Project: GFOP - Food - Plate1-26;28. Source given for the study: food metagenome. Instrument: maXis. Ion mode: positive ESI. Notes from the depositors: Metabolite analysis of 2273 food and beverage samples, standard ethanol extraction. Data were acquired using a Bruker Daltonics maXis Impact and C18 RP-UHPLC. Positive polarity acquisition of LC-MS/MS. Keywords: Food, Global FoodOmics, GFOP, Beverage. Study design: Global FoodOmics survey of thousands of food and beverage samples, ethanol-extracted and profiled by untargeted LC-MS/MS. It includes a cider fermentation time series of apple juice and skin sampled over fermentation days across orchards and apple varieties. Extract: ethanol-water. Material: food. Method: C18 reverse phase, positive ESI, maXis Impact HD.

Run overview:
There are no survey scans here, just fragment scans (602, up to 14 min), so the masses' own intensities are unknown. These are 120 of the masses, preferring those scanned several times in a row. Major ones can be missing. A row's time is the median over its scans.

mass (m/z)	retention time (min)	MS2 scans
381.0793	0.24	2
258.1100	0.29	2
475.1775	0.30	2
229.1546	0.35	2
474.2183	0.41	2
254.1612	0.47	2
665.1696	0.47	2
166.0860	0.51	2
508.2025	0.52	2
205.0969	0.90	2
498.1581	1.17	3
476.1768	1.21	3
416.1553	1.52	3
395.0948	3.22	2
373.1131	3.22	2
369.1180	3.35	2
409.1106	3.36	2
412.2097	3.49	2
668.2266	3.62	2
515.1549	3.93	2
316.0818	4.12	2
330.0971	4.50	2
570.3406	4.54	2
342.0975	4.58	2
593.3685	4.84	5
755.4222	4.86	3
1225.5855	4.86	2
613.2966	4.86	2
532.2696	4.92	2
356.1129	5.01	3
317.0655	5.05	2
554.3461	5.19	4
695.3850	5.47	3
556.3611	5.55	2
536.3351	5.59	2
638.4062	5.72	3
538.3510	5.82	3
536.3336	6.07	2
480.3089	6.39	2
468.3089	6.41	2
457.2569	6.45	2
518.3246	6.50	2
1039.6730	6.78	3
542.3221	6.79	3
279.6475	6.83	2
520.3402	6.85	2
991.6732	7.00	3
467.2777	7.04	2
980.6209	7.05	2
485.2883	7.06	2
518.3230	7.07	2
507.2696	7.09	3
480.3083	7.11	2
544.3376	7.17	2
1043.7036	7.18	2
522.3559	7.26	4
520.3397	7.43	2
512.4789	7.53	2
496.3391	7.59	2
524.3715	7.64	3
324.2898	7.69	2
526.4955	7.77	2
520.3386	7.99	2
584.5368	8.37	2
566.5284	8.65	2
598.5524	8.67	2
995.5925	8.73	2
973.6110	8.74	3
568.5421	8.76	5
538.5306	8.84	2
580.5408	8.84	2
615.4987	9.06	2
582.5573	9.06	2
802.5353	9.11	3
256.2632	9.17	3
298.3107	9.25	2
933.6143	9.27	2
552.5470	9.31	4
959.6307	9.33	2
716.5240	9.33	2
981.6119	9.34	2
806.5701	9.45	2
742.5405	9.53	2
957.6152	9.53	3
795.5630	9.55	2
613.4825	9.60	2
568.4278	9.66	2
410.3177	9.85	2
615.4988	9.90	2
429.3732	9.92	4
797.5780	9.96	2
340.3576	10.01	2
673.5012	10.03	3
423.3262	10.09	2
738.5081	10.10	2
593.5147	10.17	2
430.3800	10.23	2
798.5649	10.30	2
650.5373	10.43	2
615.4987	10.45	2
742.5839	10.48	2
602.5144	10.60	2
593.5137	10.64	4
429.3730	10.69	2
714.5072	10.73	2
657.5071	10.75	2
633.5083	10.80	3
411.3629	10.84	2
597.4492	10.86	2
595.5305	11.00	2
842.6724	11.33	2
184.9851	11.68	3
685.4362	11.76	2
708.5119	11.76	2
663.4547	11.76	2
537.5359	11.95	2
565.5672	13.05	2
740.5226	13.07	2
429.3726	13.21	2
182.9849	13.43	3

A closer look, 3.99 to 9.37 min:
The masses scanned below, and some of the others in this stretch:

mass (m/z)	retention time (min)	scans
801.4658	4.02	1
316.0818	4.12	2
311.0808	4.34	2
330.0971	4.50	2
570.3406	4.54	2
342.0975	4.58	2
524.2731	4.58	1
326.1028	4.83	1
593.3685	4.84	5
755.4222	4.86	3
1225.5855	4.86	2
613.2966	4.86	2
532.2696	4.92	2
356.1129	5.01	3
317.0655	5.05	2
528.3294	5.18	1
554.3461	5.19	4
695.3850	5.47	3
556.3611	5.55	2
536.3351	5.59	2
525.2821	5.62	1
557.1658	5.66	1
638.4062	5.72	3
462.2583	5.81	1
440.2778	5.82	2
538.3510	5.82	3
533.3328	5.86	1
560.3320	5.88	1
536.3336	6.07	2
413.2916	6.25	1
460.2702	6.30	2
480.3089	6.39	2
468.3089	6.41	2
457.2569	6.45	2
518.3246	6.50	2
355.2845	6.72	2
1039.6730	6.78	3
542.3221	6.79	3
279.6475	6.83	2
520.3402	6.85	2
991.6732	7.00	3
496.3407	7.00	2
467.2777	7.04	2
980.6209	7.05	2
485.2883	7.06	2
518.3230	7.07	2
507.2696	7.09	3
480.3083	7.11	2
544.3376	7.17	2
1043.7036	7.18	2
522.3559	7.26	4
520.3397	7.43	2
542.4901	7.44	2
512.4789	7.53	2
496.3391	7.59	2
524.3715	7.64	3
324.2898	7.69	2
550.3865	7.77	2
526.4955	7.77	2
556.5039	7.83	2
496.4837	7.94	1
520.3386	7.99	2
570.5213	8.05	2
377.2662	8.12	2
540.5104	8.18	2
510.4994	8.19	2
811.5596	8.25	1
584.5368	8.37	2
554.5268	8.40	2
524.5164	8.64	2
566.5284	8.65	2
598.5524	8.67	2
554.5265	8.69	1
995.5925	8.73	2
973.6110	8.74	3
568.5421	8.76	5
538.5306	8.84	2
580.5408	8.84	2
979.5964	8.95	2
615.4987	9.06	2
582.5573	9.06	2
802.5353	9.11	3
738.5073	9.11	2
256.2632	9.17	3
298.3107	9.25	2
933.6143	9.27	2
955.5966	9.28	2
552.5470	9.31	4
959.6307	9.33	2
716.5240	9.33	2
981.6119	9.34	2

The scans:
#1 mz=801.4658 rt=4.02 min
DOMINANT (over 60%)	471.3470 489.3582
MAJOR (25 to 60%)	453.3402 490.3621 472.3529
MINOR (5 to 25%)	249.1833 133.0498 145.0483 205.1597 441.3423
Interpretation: Ion formula probably C41H69O15+. (p = 0.61).
Peaks:
  133.0498 C5H9O4+
  453.3402 C23H49O8+
  471.3470 C30H47O4+
  489.3582 C30H49O5+

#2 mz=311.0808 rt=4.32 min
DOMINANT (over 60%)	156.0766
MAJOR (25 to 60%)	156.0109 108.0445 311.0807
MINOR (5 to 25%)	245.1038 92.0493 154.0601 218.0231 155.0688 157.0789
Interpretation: Likely Sulfadimethoxine, COc1cc(NS(=O)(=O)c2ccc(N)cc2)nc(OC)n1 (C12H14N4O4S, [M+H]+). (p = 0.79). Class: Benzene and substituted derivatives.
Candidates for C12H14N4O4S [M+H]+, with the chance of each:
  Sulfadimethoxine, COc1cc(NS(=O)(=O)c2ccc(N)cc2)nc(OC)n1 (0.79)
  sulphamoprine, COc1cc(OC)nc(NS(=O)(=O)c2ccc(N)cc2)n1 (0.09)
  Sulfadoxine, COc1ncnc(NS(=O)(=O)c2ccc(N)cc2)c1OC (0.05)
  none of these (0.07)
Peaks:
  92.0493 C6H6N+ (piece *c1ccc(N)cc1)
  108.0445 C6H6NO+
  154.0601 C6H8N3O2+ (piece *Nc1cc(OC)nc(OC)n1)
  156.0109 C6H6NO2S+ (piece *S(=O)(=O)c1ccc(N)cc1)
  156.0766 C6H10N3O2+ (piece *Nc1cc(OC)nc(OC)n1)
  218.0231 C6H8N3O4S+ (piece *S(=O)(=O)Nc1cc(OC)nc(OC)n1)
  245.1038 C12H13N4O2+
  311.0807 precursor

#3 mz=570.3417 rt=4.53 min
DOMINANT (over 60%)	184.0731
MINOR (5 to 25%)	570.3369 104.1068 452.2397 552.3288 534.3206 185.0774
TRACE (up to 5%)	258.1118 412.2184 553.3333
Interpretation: A weak lead: LPC 18:1;O3, C26H52NO10P, [M+H]+. (p = 0.91).
Peaks:
  104.1068 C5H14NO+
  184.0731 C5H15NO4P+
  258.1118 C15H16NO3+
  452.2397 C20H39NO8P+
  534.3206 C26H49NO8P+
  552.3288 C26H51NO9P+
  570.3369 precursor

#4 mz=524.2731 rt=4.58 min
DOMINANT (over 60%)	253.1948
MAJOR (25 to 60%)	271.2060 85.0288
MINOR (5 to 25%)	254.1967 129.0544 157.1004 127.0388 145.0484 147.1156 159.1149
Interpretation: By mass alone: 157.1004 C12H13+, 127.0388 C6H7O3+, 85.0288 C4H5O2+.

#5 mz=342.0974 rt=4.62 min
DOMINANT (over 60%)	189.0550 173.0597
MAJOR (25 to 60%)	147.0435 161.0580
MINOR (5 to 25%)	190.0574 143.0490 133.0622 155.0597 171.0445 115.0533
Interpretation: Composition C18H16NO6+; not identified further. (p = 1.00). Class: Benzene and substituted derivatives.
Peaks:
  115.0533 C9H7+
  143.0490 C10H7O+
  147.0435 C9H7O2+
  171.0445 C11H7O2+
  173.0597 C11H9O2+
  189.0550 C11H9O3+

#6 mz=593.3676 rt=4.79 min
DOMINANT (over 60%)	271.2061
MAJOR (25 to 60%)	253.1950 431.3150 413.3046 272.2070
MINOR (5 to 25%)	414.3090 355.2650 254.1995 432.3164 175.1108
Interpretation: Tentatively CC1C2C(CC3C4CC=C5CC(O)CCC5(C)C4CCC32C)OC12CCC(C)(COC1OC(CO)C(O)C(O)C1O)O2 or a related isomer (C33H52O9, [M+H]+). (p = 0.50). Class: Steroids and steroid derivatives.
Peaks:
  175.1108 C12H15O+
  253.1950 C19H25+
  271.2061 C19H27O+
  413.3046 C27H41O3+
  431.3150 C27H43O4+

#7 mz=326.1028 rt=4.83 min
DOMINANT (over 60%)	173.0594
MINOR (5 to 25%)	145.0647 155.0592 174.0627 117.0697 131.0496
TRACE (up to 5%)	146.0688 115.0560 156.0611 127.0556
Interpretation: C18H15NO5, seen as [M+H]+. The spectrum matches Avenanthramide O, O=C(C=CC=Cc1ccc(O)cc1)Nc1ccc(O)cc1C(=O)O (MSI level 2). (Benzenoids / Benzene and substituted derivatives).
Peaks:
  117.0697 C9H9+
  131.0496 C9H7O+
  145.0647 C10H9O+ (piece *C=CC=Cc1ccc(O)cc1)
  173.0594 C11H9O2+ (piece *C(=O)C=CC=Cc1ccc(O)cc1)

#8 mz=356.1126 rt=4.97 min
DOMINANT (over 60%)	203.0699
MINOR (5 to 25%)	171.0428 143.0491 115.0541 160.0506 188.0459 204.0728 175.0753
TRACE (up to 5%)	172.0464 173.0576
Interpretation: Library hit: COc1cc(C=CC=CC(=O)Nc2ccc(O)cc2C(=O)O)ccc1O; C19H17NO6; [M+H]+.
Peaks:
  115.0541 C9H7+
  143.0491 C10H7O+
  175.0753 C11H11O2+ (piece *C=CC=Cc1ccc(O)c(OC)c1)
  203.0699 C12H11O3+ (piece *C(=O)C=CC=Cc1ccc(O)c(OC)c1)

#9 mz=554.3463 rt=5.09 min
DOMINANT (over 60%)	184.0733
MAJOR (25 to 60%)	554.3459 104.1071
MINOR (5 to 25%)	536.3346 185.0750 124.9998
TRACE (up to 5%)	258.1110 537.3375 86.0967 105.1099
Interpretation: Ion C26H53NO9P+, likely [M+H]+ of C26H52NO9P; structure open. (p = 0.97). Class: Glycerophospholipids.
Candidates for C26H52NO9P [M+H]+, with the chance of each:
  CC(=O)OC(COCCCCCCCCCCCCCCCC(=O)O)COP(=O)([O-])OCC[N+](C)(C)C (0.09)
  none of these (0.91)
Peaks:
  104.1071 C5H14NO+
  124.9998 C2H6O4P+
  184.0733 C5H15NO4P+
  536.3346 C26H51NO8P+
  554.3459 precursor

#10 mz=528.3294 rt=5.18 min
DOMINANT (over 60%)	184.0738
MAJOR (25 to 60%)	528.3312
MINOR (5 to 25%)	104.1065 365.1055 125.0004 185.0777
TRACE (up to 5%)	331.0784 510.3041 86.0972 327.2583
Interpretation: A weak lead: LPC 16:0;O2, C24H50NO9P, [M+H]+. (p = 0.83).
Peaks:
  86.0972 C5H12N+
  104.1065 C5H14NO+
  125.0004 C2H6O4P+
  184.0738 C5H15NO4P+
  528.3312 precursor

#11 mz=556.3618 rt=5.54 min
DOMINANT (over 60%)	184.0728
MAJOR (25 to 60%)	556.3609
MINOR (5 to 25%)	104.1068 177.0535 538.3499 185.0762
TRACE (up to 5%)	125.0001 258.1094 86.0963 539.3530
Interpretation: A weak lead: LPC 18:0;O2, C26H54NO9P, [M+H]+. (p = 0.78).
Peaks:
  104.1068 C5H14NO+
  177.0535 C10H9O3+
  184.0728 C5H15NO4P+
  538.3499 C26H53NO8P+
  556.3609 precursor

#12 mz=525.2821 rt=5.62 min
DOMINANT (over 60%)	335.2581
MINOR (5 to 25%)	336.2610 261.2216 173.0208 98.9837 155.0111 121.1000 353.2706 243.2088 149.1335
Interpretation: No confident match or formula.

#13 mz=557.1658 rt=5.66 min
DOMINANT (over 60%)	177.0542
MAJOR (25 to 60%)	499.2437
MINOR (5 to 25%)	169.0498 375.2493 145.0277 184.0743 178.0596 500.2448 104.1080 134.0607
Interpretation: Ion formula probably C28H29O12+. This scan alone may not settle the call.

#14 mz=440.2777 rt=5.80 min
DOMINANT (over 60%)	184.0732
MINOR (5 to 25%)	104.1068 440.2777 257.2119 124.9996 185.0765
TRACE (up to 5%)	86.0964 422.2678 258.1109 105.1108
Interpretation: Fragments are those of a lysophosphatidylcholine. Mass fits LPC 12:0, C20H42NO7P, as [M+H]+. The spectrum gives chain length, not branching or attachment site.
Peaks:
  86.0964 C5H12N+
  104.1068 C5H14NO+
  124.9996 C2H6O4P+
  184.0732 C5H15NO4P+
  257.2119 C15H29O3+
  440.2777 precursor

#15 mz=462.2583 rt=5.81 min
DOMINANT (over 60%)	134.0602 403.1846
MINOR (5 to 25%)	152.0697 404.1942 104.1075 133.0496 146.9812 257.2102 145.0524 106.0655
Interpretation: Appears at about the same time as scan 14, and the two masses fit one molecule, C20H42NO7P, as [M+H]+ there and [M+Na]+ here. A weak lead: LPC 12:0, C20H42NO7P, [M+Na]+. (p = 0.62).
Peaks:
  104.1075 C5H14NO+
  106.0655 C7H8N+
  133.0496 C5H9O4+
  134.0602 C8H8NO+
  146.9812 C2H5NaO4P+
  152.0697 C8H10NO2+
  257.2102 C15H29O3+
  403.1846 C17H33NaO7P+

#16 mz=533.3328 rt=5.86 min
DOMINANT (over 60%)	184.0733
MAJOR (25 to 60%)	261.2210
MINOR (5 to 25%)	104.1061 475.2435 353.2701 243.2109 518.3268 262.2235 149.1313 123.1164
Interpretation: By mass alone: 123.1164 C9H15+, 104.1061 C5H14NO+. Often a marker: 104.1061 (choline); isomers are possible.

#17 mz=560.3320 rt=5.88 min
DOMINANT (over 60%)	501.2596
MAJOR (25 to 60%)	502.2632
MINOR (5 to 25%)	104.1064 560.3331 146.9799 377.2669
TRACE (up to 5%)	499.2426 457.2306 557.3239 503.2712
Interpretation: Ion C26H52NNaO8P+, likely [M+Na]+ of C26H52NO8P; structure open. (p = 0.98). Class: Glycerophospholipids.
Peaks:
  104.1064 C5H14NO+
  457.2306 C21H39NaO7P+
  501.2596 C23H43NaO8P+
  560.3331 precursor

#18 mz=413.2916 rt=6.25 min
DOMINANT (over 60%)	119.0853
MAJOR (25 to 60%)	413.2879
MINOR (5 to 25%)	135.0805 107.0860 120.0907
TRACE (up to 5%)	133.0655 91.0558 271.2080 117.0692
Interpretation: By mass alone: 135.0805 C9H11O+, 119.0853 C9H11+, 107.0860 C8H11+.

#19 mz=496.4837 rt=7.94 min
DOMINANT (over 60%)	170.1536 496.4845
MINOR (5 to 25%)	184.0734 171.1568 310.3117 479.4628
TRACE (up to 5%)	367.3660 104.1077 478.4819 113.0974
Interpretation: Formula candidates: C30H62N3O2+ 0.19.

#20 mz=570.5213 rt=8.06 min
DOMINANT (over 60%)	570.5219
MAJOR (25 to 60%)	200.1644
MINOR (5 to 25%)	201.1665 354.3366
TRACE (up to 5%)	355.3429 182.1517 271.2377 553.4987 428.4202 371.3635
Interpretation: Formula candidates: C33H68N3O4+ 0.76. If C33H68N3O4+: fragments: 354.3366 C22H44NO2+, 200.1644 C11H22NO2+.

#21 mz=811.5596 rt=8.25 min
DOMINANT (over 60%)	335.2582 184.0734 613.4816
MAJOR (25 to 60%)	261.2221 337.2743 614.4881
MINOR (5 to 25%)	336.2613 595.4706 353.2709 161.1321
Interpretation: By mass alone: 161.1321 C12H17+.

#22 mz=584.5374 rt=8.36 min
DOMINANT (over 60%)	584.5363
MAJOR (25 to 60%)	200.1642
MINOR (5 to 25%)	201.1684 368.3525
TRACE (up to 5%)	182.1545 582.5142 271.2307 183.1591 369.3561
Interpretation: Formula candidates: C39H70NO2+ 0.44.

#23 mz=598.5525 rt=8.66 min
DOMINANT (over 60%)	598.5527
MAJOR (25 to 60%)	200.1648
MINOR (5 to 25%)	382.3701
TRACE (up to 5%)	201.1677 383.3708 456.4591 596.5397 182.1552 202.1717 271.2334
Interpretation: Formula candidates: C35H72N3O4+ 0.14.

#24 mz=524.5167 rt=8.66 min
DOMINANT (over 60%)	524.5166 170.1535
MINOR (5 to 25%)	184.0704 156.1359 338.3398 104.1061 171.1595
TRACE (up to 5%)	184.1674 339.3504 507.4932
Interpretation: Ion C32H66N3O2+, likely [M+H]+ of C32H65N3O2; structure open. This scan alone may not settle the call. (p = 0.72).
Peaks:
  104.1061 C5H14NO+
  170.1535 C10H20NO+
  338.3398 C22H44NO+
  524.5166 precursor

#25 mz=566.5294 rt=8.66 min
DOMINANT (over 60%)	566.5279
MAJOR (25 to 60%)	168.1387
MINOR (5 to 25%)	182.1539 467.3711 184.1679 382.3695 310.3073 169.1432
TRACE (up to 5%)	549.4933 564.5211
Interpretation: By mass alone: 168.1387 C10H18NO+. Formula candidates: C39H68NO+ 0.46.

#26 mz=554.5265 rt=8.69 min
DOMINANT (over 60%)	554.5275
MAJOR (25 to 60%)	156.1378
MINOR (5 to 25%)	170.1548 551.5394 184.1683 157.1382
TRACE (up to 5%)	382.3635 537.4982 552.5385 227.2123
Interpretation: Formula candidates: C33H68N3O3+ 0.35.

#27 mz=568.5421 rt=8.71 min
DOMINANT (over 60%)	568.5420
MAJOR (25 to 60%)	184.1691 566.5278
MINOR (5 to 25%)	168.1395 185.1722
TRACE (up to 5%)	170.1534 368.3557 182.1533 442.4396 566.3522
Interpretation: Formula candidates: C34H70N3O3+ 0.08.

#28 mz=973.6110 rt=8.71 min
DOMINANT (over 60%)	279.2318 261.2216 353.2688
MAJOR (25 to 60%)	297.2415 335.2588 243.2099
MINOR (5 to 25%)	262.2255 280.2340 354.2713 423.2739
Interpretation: Unknown.

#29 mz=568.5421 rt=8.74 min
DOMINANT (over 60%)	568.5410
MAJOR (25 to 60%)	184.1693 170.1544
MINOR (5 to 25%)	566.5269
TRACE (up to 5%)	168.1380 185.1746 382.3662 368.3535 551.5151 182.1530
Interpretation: Formula candidates: C34H70N3O3+ 0.86. If right, neutral C34H69N3O3, [M+H]+. If C34H70N3O3+: peaks explained: 551.5151 C34H67N2O3+, 382.3662 C24H48NO2+, 368.3535 C23H46NO2+, 184.1693 C11H22NO+, 182.1530 C11H20NO+, 170.1544 C10H20NO+, 168.1380 C10H18NO+.

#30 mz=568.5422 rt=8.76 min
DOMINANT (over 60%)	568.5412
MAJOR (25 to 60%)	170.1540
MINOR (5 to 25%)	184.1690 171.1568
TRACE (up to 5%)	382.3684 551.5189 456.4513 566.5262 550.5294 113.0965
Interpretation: Formula candidates: C34H70N3O3+ 0.81. If right, neutral C34H69N3O3, [M+H]+. If C34H70N3O3+: assigned ions: 382.3684 C24H48NO2+, 184.1690 C11H22NO+, 170.1540 C10H20NO+.

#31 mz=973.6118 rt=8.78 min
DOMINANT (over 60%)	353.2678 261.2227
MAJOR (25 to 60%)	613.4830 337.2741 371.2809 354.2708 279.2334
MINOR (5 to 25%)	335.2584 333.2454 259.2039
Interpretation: No annotation.

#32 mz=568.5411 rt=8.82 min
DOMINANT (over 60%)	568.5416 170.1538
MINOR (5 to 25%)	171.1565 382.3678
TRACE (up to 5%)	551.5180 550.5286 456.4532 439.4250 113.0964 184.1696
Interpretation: Formula candidates: C34H70N3O3+ 0.74. If right, neutral C34H69N3O3, [M+H]+. If C34H70N3O3+: fragment formulas: 382.3678 C24H48NO2+, 170.1538 C10H20NO+.

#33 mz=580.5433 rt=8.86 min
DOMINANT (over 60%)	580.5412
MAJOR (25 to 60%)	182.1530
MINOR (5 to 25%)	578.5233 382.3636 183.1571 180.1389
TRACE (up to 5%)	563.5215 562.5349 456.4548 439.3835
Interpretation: Formula candidates: C40H70NO+ 0.63. If right, neutral C40H69NO, [M+H]+. If C40H70NO+: peaks explained: 562.5349 C40H68N+, 456.4548 C32H58N+, 182.1530 C11H20NO+, 180.1389 C11H18NO+.

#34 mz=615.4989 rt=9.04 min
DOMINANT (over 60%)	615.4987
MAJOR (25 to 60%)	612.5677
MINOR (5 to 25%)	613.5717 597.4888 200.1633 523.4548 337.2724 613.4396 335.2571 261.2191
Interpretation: Composition C39H67O5+; not identified further. This scan alone may not settle the call.

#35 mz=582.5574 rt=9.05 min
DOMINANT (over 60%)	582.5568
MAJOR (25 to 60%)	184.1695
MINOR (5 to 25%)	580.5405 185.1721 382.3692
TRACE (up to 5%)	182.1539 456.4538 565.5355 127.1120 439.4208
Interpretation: Formula candidates: C35H72N3O3+ 0.19.

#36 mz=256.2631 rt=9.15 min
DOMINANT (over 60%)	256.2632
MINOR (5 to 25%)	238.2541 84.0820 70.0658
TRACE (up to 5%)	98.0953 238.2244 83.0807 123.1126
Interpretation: Composition C16H34NO+; not identified further. This scan alone may not settle the call.

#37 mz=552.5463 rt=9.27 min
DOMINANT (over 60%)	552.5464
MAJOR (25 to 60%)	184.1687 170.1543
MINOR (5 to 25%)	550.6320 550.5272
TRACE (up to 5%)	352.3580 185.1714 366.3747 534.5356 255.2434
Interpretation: Ion C34H70N3O2+, likely [M+H]+ of C34H69N3O2; structure open. (p = 0.75). Class: Fatty Acyls. This scan alone may not settle the call.
Peaks:
  170.1543 C10H20NO+
  184.1687 C11H22NO+
  255.2434 C15H31N2O+
  352.3580 C23H46NO+
  534.5356 C34H68N3O+
  552.5464 precursor

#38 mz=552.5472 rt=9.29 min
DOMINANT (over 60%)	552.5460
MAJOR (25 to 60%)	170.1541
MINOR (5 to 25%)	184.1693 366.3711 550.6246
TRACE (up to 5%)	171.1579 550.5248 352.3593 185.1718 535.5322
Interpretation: Ion C34H70N3O2+, likely [M+H]+ of C34H69N3O2; structure open. This scan alone may not settle the call. (p = 0.75).
Peaks:
  170.1541 C10H20NO+
  184.1693 C11H22NO+
  366.3711 C24H48NO+
  552.5460 precursor

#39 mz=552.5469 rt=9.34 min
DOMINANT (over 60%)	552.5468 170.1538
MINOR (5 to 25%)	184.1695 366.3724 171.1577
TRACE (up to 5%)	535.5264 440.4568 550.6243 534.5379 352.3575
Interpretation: Ion C34H70N3O2+, likely [M+H]+ of C34H69N3O2; structure open. (p = 0.80). Class: Fatty Acyls.
Candidates for C34H69N3O2 [M+H]+, with the chance of each:
  CCCCCCCCCCCCCCCCCCCC(=O)NCCCCNCCCNC(=O)CCCCCC (in silico) (0.12)
  none of these (0.88)
Peaks:
  170.1538 C10H20NO+
  184.1695 C11H22NO+
  366.3724 C24H48NO+
  440.4568 C27H58N3O+
  552.5468 precursor

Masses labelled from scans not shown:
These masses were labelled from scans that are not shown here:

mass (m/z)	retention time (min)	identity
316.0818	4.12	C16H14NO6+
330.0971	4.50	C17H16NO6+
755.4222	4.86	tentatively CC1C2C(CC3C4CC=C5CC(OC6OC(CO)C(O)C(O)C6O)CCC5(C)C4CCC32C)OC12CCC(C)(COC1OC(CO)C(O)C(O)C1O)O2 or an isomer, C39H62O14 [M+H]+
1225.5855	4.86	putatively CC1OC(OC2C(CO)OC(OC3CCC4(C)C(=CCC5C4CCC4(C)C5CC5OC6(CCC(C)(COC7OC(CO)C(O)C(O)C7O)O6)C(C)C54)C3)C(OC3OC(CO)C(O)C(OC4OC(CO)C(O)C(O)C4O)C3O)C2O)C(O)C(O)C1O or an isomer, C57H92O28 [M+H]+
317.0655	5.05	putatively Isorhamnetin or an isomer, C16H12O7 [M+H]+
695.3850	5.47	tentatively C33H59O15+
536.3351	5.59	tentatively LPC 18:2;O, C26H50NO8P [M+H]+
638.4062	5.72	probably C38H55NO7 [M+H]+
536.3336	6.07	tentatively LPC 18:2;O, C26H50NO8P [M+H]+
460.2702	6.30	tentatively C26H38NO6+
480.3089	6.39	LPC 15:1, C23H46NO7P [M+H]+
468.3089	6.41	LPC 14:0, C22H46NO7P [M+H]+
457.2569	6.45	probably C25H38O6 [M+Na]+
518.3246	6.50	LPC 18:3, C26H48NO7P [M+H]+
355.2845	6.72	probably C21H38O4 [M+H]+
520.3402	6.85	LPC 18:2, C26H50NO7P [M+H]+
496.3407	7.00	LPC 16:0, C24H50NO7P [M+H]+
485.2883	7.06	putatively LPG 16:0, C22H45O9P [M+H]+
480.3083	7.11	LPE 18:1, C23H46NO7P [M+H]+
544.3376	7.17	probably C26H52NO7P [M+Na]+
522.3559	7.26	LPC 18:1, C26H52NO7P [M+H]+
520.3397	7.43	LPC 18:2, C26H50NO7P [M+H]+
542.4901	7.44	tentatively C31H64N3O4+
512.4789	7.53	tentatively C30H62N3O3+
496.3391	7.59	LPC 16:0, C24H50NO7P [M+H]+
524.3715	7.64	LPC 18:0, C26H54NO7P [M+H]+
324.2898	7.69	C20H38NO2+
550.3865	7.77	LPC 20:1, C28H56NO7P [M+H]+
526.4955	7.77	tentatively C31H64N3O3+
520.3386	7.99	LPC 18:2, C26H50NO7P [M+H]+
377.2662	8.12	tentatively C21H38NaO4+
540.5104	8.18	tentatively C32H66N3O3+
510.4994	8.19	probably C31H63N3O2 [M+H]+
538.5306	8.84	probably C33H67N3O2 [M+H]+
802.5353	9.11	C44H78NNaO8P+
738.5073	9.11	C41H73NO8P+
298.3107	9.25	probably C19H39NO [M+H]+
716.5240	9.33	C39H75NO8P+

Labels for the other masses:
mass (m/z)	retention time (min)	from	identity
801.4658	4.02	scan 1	tentatively C41H69O15+
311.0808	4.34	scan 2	likely Sulfadimethoxine, C12H14N4O4S [M+H]+, often an added standard
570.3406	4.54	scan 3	tentatively LPC 18:1;O3, C26H52NO10P [M+H]+
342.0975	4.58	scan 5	C18H16NO6+
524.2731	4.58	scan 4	no label
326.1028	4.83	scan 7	putatively Avenanthramide O, C18H15NO5 [M+H]+
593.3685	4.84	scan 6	tentatively CC1C2C(CC3C4CC=C5CC(O)CCC5(C)C4CCC32C)OC12CCC(C)(COC1OC(CO)C(O)C(O)C1O)O2 or an isomer, C33H52O9 [M+H]+
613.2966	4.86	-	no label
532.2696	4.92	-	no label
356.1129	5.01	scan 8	putatively COc1cc(C=CC=CC(=O)Nc2ccc(O)cc2C(=O)O)ccc1O, C19H17NO6 [M+H]+
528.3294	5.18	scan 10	tentatively LPC 16:0;O2, C24H50NO9P [M+H]+
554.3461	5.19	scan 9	probably C26H52NO9P [M+H]+
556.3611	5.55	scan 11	tentatively LPC 18:0;O2, C26H54NO9P [M+H]+
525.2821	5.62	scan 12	no label
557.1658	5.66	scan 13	tentatively C28H29O12+
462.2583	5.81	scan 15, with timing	probably [M+Na]+ of the molecule that gives 440.2778 (LPC 12:0)
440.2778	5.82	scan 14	LPC 12:0, C20H42NO7P [M+H]+
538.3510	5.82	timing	probably [M+H]+ of the molecule that gives 560.3320 (C26H52NO8P)
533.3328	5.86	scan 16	no label
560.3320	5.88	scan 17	probably C26H52NO8P [M+Na]+
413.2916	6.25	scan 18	no label
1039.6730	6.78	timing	probably [2M+H]+ of the molecule that gives 520.3402 (LPC 18:2)
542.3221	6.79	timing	probably [M+Na]+ of the molecule that gives 520.3402 (LPC 18:2)
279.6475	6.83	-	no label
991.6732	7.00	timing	probably [2M+H]+ of the molecule that gives 496.3407 (LPC 16:0)
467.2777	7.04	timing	probably [M+H-H2O]+ of the molecule that gives 485.2883 (putatively LPG 16:0)
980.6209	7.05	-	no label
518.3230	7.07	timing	probably [M+Na]+ of the molecule that gives 496.3407 (LPC 16:0)
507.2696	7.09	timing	probably [M+Na]+ of the molecule that gives 485.2883 (putatively LPG 16:0)
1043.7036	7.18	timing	probably [2M+H]+ of the molecule that gives 544.3376 (C26H52NO7P)
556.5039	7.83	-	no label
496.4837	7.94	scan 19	no label
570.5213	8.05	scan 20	no label
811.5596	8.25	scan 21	no label
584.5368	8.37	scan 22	no label
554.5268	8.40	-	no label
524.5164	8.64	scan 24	probably C32H65N3O2 [M+H]+
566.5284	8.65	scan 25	no label
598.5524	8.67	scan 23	no label
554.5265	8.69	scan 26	no label
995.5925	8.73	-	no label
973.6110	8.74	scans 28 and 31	no label
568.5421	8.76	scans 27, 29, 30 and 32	no label
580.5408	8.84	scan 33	no label
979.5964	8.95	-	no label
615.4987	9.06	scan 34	probably C39H67O5+
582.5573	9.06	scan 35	no label
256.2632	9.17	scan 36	probably C16H34NO+
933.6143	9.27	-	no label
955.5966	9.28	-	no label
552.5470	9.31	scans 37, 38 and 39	probably C34H69N3O2 [M+H]+
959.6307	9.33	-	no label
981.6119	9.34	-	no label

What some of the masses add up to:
- At 5.82 min, 2 masses probably come from one molecule, LPC 12:0 (C20H42NO7P): 440.2778 [M+H]+ and 462.2583 [M+Na]+.
- At 5.88 min, 2 masses probably come from one molecule, C26H52NO8P: 560.3320 [M+Na]+ and 538.3510 [M+H]+.
- At 6.85 min, 3 masses probably come from one molecule, LPC 18:2 (C26H50NO7P): 520.3402 [M+H]+, 542.3221 [M+Na]+ and 1039.6730 [2M+H]+.
- At 7.00 min, 3 masses probably come from one molecule, LPC 16:0 (C24H50NO7P): 496.3407 [M+H]+, 518.3230 [M+Na]+ and 991.6732 [2M+H]+.
- At 7.06 min, 3 masses probably come from one molecule, putatively LPG 16:0 (C22H45O9P): 485.2883 [M+H]+, 507.2696 [M+Na]+ and 467.2777 [M+H-H2O]+.
- At 7.17 min, 2 masses probably come from one molecule, C26H52NO7P: 544.3376 [M+Na]+ and 1043.7036 [2M+H]+.